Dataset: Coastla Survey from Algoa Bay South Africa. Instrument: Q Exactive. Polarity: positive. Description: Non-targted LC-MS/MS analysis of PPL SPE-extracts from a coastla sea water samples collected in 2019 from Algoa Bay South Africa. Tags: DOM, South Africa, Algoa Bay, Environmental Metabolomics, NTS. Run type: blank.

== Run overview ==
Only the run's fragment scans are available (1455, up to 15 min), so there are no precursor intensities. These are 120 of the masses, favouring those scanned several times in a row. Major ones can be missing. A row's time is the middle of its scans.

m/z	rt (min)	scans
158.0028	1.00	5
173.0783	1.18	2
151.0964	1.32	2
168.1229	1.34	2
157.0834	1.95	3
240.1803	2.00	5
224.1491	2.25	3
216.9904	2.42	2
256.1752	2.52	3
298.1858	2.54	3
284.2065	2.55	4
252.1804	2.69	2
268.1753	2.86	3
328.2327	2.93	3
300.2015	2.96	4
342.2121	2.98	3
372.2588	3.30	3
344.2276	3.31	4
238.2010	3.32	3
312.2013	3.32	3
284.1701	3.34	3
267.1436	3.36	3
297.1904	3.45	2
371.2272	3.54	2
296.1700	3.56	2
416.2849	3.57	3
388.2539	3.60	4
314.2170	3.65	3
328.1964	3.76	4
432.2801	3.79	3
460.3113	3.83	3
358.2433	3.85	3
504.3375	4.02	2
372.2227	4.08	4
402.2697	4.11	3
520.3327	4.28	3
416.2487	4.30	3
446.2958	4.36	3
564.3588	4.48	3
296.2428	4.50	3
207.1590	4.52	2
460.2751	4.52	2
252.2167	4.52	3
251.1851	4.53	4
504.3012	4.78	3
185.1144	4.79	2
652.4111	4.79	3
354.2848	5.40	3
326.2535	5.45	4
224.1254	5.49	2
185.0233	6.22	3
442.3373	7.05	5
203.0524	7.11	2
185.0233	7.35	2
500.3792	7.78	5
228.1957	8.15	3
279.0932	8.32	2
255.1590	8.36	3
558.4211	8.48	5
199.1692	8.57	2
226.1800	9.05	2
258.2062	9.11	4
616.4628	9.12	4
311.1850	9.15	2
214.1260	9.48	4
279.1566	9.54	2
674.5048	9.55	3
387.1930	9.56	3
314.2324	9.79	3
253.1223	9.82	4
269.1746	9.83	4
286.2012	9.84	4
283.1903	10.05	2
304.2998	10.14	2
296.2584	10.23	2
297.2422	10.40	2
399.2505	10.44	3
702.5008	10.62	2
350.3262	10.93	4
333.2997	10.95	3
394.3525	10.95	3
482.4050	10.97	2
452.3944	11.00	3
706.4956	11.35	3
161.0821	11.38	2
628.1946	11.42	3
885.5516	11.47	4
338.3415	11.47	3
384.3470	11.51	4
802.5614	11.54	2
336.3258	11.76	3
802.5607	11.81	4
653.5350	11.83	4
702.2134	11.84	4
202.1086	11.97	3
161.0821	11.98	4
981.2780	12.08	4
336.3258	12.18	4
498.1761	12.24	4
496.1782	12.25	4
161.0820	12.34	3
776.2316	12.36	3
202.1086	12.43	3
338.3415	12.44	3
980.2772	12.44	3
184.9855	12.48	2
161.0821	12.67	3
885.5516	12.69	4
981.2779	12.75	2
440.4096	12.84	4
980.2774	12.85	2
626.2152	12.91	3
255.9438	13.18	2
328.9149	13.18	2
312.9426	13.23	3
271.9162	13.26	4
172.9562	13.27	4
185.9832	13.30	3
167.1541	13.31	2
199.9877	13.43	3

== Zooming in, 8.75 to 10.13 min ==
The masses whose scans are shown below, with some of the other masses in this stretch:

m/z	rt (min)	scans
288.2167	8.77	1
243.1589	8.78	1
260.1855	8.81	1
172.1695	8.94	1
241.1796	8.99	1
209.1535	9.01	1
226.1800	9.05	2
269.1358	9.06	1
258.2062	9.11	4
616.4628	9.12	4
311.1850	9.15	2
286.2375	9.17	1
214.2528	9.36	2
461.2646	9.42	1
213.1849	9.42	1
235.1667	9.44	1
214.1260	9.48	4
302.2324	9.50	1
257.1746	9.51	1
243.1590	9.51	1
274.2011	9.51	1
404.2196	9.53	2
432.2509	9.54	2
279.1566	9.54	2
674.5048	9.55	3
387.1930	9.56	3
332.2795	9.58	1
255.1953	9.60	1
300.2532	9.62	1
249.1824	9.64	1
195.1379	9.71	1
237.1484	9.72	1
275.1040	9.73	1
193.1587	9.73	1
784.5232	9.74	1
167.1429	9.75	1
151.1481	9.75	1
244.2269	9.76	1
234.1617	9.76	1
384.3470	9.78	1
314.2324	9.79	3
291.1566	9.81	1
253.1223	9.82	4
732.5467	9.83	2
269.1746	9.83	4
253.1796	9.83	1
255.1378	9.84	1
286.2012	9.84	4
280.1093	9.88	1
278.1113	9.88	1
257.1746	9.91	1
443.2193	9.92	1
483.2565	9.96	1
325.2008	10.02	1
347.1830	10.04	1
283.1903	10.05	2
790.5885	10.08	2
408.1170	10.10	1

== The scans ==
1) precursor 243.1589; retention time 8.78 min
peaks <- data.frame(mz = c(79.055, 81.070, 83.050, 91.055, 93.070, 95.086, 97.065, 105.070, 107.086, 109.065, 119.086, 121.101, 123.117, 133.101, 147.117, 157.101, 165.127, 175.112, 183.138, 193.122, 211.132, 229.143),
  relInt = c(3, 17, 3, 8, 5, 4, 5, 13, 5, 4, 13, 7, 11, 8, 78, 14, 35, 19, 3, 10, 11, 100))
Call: Neutral losses: CH4O to 211.132. Fragment formulas: 229.143 C12H21O4+, 147.117 C11H15+. Tentatively the lipid FA 12:2;O2 methyl ester (C13H22O4, [M+H]+). (p = 0.55)

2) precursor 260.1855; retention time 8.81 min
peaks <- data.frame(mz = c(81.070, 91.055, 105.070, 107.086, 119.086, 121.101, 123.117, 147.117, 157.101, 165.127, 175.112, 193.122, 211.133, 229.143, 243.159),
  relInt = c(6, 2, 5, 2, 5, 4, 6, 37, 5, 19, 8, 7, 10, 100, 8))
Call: Appears at about the same time as scan 1, and the two masses fit one molecule, C13H22O4, as [M+H]+ there and [M+NH4]+ here. The ion is then C13H26NO4+.

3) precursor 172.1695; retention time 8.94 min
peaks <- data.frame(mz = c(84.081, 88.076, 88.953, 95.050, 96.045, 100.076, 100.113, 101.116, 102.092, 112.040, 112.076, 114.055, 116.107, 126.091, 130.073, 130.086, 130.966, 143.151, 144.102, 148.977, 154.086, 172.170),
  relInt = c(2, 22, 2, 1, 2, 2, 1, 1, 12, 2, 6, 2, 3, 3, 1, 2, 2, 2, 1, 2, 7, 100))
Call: Neutral losses: C4H8 to 116.107. Ion formula probably C10H22NO+. The call may need more than this one scan. (p = 0.83).
Ranked candidates for C10H21NO [M+H]+: Decanamide, CCCCCCCCCC(N)=O (0.09); N,N-Dimethyloctanamide, CCCCCCCC(=O)N(C)C (0.05); not listed (0.86)

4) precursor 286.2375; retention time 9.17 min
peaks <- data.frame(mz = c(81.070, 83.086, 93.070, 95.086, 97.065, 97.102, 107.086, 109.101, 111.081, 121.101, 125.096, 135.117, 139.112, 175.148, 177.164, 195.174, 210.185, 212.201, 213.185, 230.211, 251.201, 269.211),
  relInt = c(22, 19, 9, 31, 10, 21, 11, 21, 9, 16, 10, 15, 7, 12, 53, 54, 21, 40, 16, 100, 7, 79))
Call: Neutral losses: NH3 to 269.211, C3H9NO2 to 195.174. Peaks explained: 230.211 C13H28NO2+, 195.174 C13H23O+. C16H32NO3+; most likely C16H31NO3 as [M+H]+. No structure assigned. (p = 0.75)

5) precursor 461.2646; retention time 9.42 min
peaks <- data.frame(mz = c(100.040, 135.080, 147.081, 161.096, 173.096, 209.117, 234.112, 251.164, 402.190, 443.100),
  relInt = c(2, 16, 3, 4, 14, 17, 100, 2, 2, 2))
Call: Assigned ions: 234.112 C13H16NO3+, 209.117 C12H17O3+, 173.096 C12H13O+, 135.080 C9H11O+. C25H37N2O6+; most likely C25H33NO6 as [M+NH4]+. No structure assigned. (p = 0.93). Likely class: Benzene and substituted derivatives.
Ranked candidates for C25H33NO6 [M+NH4]+: CC(C)OCC(O)COc1ccc(C(C)(C)c2ccc(OCC3CNC(=O)O3)cc2)cc1 (in silico) (0.20); not listed (0.80)

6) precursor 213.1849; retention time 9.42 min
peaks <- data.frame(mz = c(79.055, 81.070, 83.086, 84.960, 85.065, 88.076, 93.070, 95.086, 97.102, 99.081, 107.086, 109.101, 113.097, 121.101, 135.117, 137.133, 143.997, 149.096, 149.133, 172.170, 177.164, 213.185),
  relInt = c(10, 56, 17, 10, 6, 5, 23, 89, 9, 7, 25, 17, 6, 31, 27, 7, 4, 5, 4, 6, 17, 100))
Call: C13H25O2+; most likely C13H24O2 as [M+H]+. No structure assigned. (p = 0.92)

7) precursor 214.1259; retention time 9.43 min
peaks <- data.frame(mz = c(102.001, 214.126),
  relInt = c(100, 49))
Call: [M+H]+ of C11H19NOS: Octhilinone, CCCCCCCCn1sccc1=O. (p = 0.93).
Ranked candidates for C11H19NOS [M+H]+: Octhilinone, CCCCCCCCn1sccc1=O (0.93); 2-octoxy-1,3-thiazole, CCCCCCCCOc1nccs1 (0.03); not listed (0.04)

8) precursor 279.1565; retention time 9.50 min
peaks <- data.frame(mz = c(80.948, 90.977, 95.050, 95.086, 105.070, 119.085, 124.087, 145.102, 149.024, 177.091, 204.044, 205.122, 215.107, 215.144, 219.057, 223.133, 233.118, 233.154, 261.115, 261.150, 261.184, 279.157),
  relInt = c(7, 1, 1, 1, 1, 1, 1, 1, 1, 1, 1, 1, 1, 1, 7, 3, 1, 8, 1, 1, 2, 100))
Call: The ion is C14H24NaO4+. Another ion of the same compound would help confirm this.

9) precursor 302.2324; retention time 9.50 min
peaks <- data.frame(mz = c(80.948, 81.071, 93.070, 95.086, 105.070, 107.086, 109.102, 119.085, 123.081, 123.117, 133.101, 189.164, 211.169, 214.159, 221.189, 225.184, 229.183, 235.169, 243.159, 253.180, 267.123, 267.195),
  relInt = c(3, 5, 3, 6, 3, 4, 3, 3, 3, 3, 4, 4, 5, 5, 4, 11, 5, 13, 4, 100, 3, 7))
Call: Peaks explained: 267.195 C16H27O3+, 253.180 C15H25O3+, 235.169 C15H23O2+, 214.159 C15H20N+, 211.169 C13H23O2+, 95.086 C7H11+. C16H32NO4+; most likely C16H28O4 as [M+NH4]+. No structure assigned. (p = 0.95)

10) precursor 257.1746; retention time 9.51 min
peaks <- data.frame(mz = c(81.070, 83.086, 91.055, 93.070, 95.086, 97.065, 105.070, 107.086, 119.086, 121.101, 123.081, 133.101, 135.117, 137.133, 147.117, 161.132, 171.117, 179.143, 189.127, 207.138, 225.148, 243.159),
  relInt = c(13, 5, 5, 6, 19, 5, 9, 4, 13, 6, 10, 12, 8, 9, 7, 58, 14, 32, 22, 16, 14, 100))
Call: Neutral losses: CH4O to 225.148. Fragment formulas: 243.159 C13H23O4+, 207.138 C13H19O2+, 189.127 C13H17O+, 179.143 C12H19O+, 161.132 C12H17+, 95.086 C7H11+. Tentatively the lipid FA 13:2;O2 methyl ester (C14H24O4, [M+H]+). (p = 0.56)

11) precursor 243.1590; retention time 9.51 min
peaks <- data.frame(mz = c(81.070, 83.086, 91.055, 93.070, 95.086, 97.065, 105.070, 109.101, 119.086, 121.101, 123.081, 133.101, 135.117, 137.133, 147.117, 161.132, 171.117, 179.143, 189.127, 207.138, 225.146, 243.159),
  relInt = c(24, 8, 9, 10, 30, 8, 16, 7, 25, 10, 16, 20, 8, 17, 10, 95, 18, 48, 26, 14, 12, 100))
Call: Neutral losses: 2 H2O to 207.138, 3 H2O to 189.127, CH2O2 + H2O to 179.143. Assigned ions: 189.127 C13H17O+, 179.143 C12H19O+, 161.132 C12H17+, 95.086 C7H11+. Tentatively the lipid FA 13:2;O2 (C13H22O4, [M+H]+). (p = 0.51)

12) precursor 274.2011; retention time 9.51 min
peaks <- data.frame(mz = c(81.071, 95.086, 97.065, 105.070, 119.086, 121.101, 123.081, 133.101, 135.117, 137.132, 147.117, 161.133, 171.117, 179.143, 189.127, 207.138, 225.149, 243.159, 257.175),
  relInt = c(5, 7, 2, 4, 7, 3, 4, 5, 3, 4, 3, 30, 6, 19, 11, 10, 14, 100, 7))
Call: Comes out with scan 10, and together they fit one molecule, C14H24O4, as [M+H]+ there and [M+NH4]+ here. So this ion is probably C14H28NO4+.

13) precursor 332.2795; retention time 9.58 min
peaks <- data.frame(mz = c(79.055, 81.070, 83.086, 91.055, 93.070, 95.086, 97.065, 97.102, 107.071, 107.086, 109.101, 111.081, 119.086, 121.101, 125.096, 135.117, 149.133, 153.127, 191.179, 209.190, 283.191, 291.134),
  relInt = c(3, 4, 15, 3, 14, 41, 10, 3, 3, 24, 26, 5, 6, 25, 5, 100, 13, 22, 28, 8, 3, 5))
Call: C18H38NO4+; most likely C18H34O4 as [M+NH4]+. No structure assigned. (p = 0.89).
Ranked candidates for C18H34O4 [M+NH4]+: CC(C)CC(C)(C#CC(C)(CC(C)C)OCCO)OCCO (0.29); not listed (0.71)

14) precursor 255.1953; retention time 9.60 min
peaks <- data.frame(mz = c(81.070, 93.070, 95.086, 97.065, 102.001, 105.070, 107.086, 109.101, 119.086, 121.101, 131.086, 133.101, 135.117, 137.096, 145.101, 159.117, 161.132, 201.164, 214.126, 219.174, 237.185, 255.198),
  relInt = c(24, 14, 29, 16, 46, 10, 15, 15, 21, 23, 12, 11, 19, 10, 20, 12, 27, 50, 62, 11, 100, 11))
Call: The ion is C15H27O3+. (p = 0.99)

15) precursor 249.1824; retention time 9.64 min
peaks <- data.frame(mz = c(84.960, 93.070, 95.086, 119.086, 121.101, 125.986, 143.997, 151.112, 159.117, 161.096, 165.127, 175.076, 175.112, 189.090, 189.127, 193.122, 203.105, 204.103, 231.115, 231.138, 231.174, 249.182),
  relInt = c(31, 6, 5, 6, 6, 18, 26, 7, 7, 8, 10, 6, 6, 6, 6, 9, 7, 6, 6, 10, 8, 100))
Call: The ion is C14H26NaO2+. Another ion of the same compound would help confirm this.

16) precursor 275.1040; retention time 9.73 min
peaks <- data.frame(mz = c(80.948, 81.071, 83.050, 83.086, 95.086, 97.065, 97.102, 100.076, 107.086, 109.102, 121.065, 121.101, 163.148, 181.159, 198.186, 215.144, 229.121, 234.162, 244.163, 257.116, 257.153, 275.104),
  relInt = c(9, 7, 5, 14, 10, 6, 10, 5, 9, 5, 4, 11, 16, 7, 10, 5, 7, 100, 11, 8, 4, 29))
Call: The ion is C17H16NaO2+. Another ion of the same compound would help confirm this. Some main peaks are unassigned, so the spectrum may be mixed.

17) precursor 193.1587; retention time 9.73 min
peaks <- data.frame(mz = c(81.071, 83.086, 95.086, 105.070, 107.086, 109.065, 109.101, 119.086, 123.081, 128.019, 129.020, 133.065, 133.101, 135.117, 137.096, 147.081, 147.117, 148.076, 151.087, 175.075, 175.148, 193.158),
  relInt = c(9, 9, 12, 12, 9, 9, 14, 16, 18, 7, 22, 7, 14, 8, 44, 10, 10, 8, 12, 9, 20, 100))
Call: Fragments: 175.148 C13H19+, 137.096 C9H13O+, 123.081 C8H11O+, 119.086 C9H11+. The ion is C13H21O+. (p = 1.00)

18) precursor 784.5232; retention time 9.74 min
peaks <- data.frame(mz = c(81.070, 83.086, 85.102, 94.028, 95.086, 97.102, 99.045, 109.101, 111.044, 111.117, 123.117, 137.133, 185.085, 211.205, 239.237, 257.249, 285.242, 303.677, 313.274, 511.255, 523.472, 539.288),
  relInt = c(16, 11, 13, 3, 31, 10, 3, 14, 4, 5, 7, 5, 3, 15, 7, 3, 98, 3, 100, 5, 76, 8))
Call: Peaks explained: 285.242 C17H33O3+, 109.101 C8H13+, 95.086 C7H11+, 81.070 C6H9+. Level 3: SQDG 14:0_16:0 | C39H74O12S | [M+NH4]+.

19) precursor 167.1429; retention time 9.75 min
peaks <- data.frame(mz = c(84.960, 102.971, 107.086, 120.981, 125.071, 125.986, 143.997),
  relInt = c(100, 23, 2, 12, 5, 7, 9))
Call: The ion is C11H19O+. May be an in-source fragment. Some main peaks are unassigned, so the spectrum may be mixed.

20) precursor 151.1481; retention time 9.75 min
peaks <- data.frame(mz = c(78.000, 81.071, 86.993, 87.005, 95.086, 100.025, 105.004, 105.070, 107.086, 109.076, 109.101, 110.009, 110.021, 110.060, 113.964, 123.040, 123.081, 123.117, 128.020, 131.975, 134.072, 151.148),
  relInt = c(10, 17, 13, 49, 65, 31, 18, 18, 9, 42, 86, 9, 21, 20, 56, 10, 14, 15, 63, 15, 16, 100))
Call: Neutral losses: C2H4 to 123.117, C3H6 to 109.101, C4H8 to 95.086. The ion is C11H19+.

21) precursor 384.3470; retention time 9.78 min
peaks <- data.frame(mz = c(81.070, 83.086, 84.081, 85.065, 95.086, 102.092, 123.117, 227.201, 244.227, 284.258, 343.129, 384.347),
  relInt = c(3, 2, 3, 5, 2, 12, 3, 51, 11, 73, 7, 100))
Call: C23H46NO3+; most likely C23H45NO3 as [M+H]+. No structure assigned. (p = 0.97). Likely class: Fatty Acyls.
Ranked candidates for C23H45NO3 [M+H]+: CCCCCCCCCCCC(=O)OCCN1C(C)(C)CC(O)CC1(C)C (in silico) (0.20); not listed (0.80)

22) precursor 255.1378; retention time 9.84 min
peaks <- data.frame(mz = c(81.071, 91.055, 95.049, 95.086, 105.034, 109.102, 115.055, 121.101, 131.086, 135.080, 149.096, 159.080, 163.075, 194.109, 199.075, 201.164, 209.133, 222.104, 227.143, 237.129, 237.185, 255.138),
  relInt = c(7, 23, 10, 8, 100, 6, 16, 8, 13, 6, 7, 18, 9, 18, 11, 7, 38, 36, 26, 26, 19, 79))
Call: Neutral losses: H2O to 237.129, CO to 227.143, CH2O2 to 209.133, C4H8 to 199.075. Fragments: 209.133 C16H17+, 105.034 C7H5O+. C17H19O2+; most likely C17H18O2 as [M+H]+. No structure assigned. (p = 0.84)

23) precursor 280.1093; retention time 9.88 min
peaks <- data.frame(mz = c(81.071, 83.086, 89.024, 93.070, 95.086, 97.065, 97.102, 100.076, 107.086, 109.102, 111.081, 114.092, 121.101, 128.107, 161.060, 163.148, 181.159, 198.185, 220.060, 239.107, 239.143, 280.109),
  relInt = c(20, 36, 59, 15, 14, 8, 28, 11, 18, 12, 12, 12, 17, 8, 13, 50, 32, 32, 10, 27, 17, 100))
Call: By mass alone: 121.101 C9H13+, 107.086 C8H11+, 97.102 C7H13+, 83.086 C6H11+, 81.071 C6H9+. No confident formula. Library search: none.

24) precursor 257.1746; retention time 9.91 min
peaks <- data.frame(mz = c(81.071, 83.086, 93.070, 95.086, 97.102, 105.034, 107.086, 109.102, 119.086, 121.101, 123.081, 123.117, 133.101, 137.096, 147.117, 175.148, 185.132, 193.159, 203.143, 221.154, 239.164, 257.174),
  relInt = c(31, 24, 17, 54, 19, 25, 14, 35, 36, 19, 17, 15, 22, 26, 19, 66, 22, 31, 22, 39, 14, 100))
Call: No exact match. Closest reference: Dodecanedioic acid, O=C(O)CCCCCCCCCCC(=O)O ([M+H]+ 231.1591), shifted by +26.0157 (+C2H2). That gives C14H24O4 ([M+H]+). Reads as C2H2 more (two carbons and a double bond). The link is tentative.

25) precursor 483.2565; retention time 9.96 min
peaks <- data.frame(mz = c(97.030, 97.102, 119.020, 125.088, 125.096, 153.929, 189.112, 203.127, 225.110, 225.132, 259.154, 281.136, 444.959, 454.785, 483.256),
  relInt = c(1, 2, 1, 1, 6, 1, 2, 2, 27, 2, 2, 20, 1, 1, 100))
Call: C23H40NaO9+; most likely C23H40O9 as [M+Na]+. No structure assigned. (p = 0.98) Likely class: Glycerolipids.

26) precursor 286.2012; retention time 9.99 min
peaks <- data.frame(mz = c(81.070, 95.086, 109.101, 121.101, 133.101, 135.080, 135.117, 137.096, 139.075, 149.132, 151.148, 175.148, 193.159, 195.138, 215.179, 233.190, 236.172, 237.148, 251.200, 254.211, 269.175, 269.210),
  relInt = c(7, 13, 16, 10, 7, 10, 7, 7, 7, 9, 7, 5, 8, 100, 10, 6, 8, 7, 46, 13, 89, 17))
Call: Neutral losses: NH3 to 269.175, C3H9NO2 to 195.138. Fragment formulas: 195.138 C12H19O2+, 109.101 C8H13+. C15H28NO4+; most likely C15H24O4 as [M+NH4]+. No structure assigned.

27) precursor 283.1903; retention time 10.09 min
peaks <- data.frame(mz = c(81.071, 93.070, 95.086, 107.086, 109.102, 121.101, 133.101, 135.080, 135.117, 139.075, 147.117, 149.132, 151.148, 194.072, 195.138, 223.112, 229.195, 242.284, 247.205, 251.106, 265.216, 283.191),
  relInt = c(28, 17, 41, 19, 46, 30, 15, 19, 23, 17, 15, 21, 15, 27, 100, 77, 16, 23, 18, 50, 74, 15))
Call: Peaks explained: 195.138 C12H19O2+, 109.102 C8H13+. The ion is C16H27O4+. (p = 0.96)

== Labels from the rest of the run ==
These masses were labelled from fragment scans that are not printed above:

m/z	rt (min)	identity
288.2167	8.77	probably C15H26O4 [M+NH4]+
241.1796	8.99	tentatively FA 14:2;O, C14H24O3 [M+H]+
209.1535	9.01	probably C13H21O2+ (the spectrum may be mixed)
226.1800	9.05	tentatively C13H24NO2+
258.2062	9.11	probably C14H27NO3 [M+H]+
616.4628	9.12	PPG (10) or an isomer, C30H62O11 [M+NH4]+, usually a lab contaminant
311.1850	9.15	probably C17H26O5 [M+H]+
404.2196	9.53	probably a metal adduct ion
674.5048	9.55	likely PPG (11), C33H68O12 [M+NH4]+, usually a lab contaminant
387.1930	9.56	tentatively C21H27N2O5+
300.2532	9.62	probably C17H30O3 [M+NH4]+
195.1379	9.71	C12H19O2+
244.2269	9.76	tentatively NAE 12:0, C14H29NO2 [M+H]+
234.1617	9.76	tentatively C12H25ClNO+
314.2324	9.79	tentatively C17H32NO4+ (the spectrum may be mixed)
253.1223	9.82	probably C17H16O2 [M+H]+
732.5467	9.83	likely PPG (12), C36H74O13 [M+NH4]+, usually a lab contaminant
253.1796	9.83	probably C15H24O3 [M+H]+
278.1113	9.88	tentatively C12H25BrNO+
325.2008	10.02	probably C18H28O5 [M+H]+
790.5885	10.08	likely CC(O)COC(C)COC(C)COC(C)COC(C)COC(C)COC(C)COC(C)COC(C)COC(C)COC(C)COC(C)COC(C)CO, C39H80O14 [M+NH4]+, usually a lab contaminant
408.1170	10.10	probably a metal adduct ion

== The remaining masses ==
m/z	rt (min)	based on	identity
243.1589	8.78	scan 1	tentatively FA 12:2;O2 methyl ester, C13H22O4 [M+H]+
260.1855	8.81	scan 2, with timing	probably [M+NH4]+ of the molecule that gives 243.1589 (tentatively FA 12:2;O2 methyl ester)
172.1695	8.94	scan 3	tentatively C10H22NO+
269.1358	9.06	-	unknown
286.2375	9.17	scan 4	probably C16H31NO3 [M+H]+
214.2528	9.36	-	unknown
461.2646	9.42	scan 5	probably C25H33NO6 [M+NH4]+
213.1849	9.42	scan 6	probably C13H24O2 [M+H]+
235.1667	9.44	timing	probably [M+Na]+ of the molecule that gives 213.1849 (C13H24O2)
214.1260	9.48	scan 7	Octhilinone, C11H19NOS [M+H]+, usually a lab contaminant
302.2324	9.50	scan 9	probably C16H28O4 [M+NH4]+
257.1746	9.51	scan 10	tentatively FA 13:2;O2 methyl ester, C14H24O4 [M+H]+
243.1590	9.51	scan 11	tentatively FA 13:2;O2, C13H22O4 [M+H]+
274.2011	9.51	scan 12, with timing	probably [M+NH4]+ of the molecule that gives 257.1746 (tentatively FA 13:2;O2 methyl ester)
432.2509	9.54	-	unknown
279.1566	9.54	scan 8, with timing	probably [M+Na]+ of the molecule that gives 257.1746 (tentatively FA 13:2;O2 methyl ester)
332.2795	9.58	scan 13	probably C18H34O4 [M+NH4]+
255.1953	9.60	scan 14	C15H27O3+
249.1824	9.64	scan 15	probably C14H26NaO2+
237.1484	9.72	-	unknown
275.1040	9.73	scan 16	probably C17H16NaO2+ (the spectrum may be mixed)
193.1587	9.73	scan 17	C13H21O+
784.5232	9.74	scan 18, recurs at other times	SQDG 14:0_16:0, C39H74O12S [M+NH4]+ (perhaps background, or a peak's tail)
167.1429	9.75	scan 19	probably C11H19O+ (the spectrum may be mixed)
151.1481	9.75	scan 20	probably C11H19+
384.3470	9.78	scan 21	probably C23H45NO3 [M+H]+
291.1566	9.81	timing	probably [M+Na]+ of the molecule that gives 286.2012 (C15H24O4)
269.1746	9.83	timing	probably [M+H]+ of the molecule that gives 286.2012 (C15H24O4)
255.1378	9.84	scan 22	probably C17H18O2 [M+H]+
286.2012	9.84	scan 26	probably C15H24O4 [M+NH4]+
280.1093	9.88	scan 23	unknown
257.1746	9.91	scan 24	probably C14H24O4 [M+H]+
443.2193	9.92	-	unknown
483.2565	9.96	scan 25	probably C23H40O9 [M+Na]+
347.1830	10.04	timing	probably [M+Na]+ of the molecule that gives 325.2008 (C18H28O5)
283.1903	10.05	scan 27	C16H27O4+

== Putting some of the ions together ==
- At 8.78 min, 2 masses probably come from one molecule, tentatively FA 12:2;O2 methyl ester (C13H22O4): 243.1589 [M+H]+ and 260.1855 [M+NH4]+.
- At 9.42 min, 2 masses probably come from one molecule, C13H24O2: 213.1849 [M+H]+ and 235.1667 [M+Na]+.
- At 9.51 min, 3 masses probably come from one molecule, tentatively FA 13:2;O2 methyl ester (C14H24O4): 257.1746 [M+H]+, 279.1566 [M+Na]+ and 274.2011 [M+NH4]+.
- At 9.84 min, 3 masses probably come from one molecule, C15H24O4: 286.2012 [M+NH4]+, 269.1746 [M+H]+ and 291.1566 [M+Na]+.
- At 10.02 min, 2 masses probably come from one molecule, C18H28O5: 325.2008 [M+H]+ and 347.1830 [M+Na]+.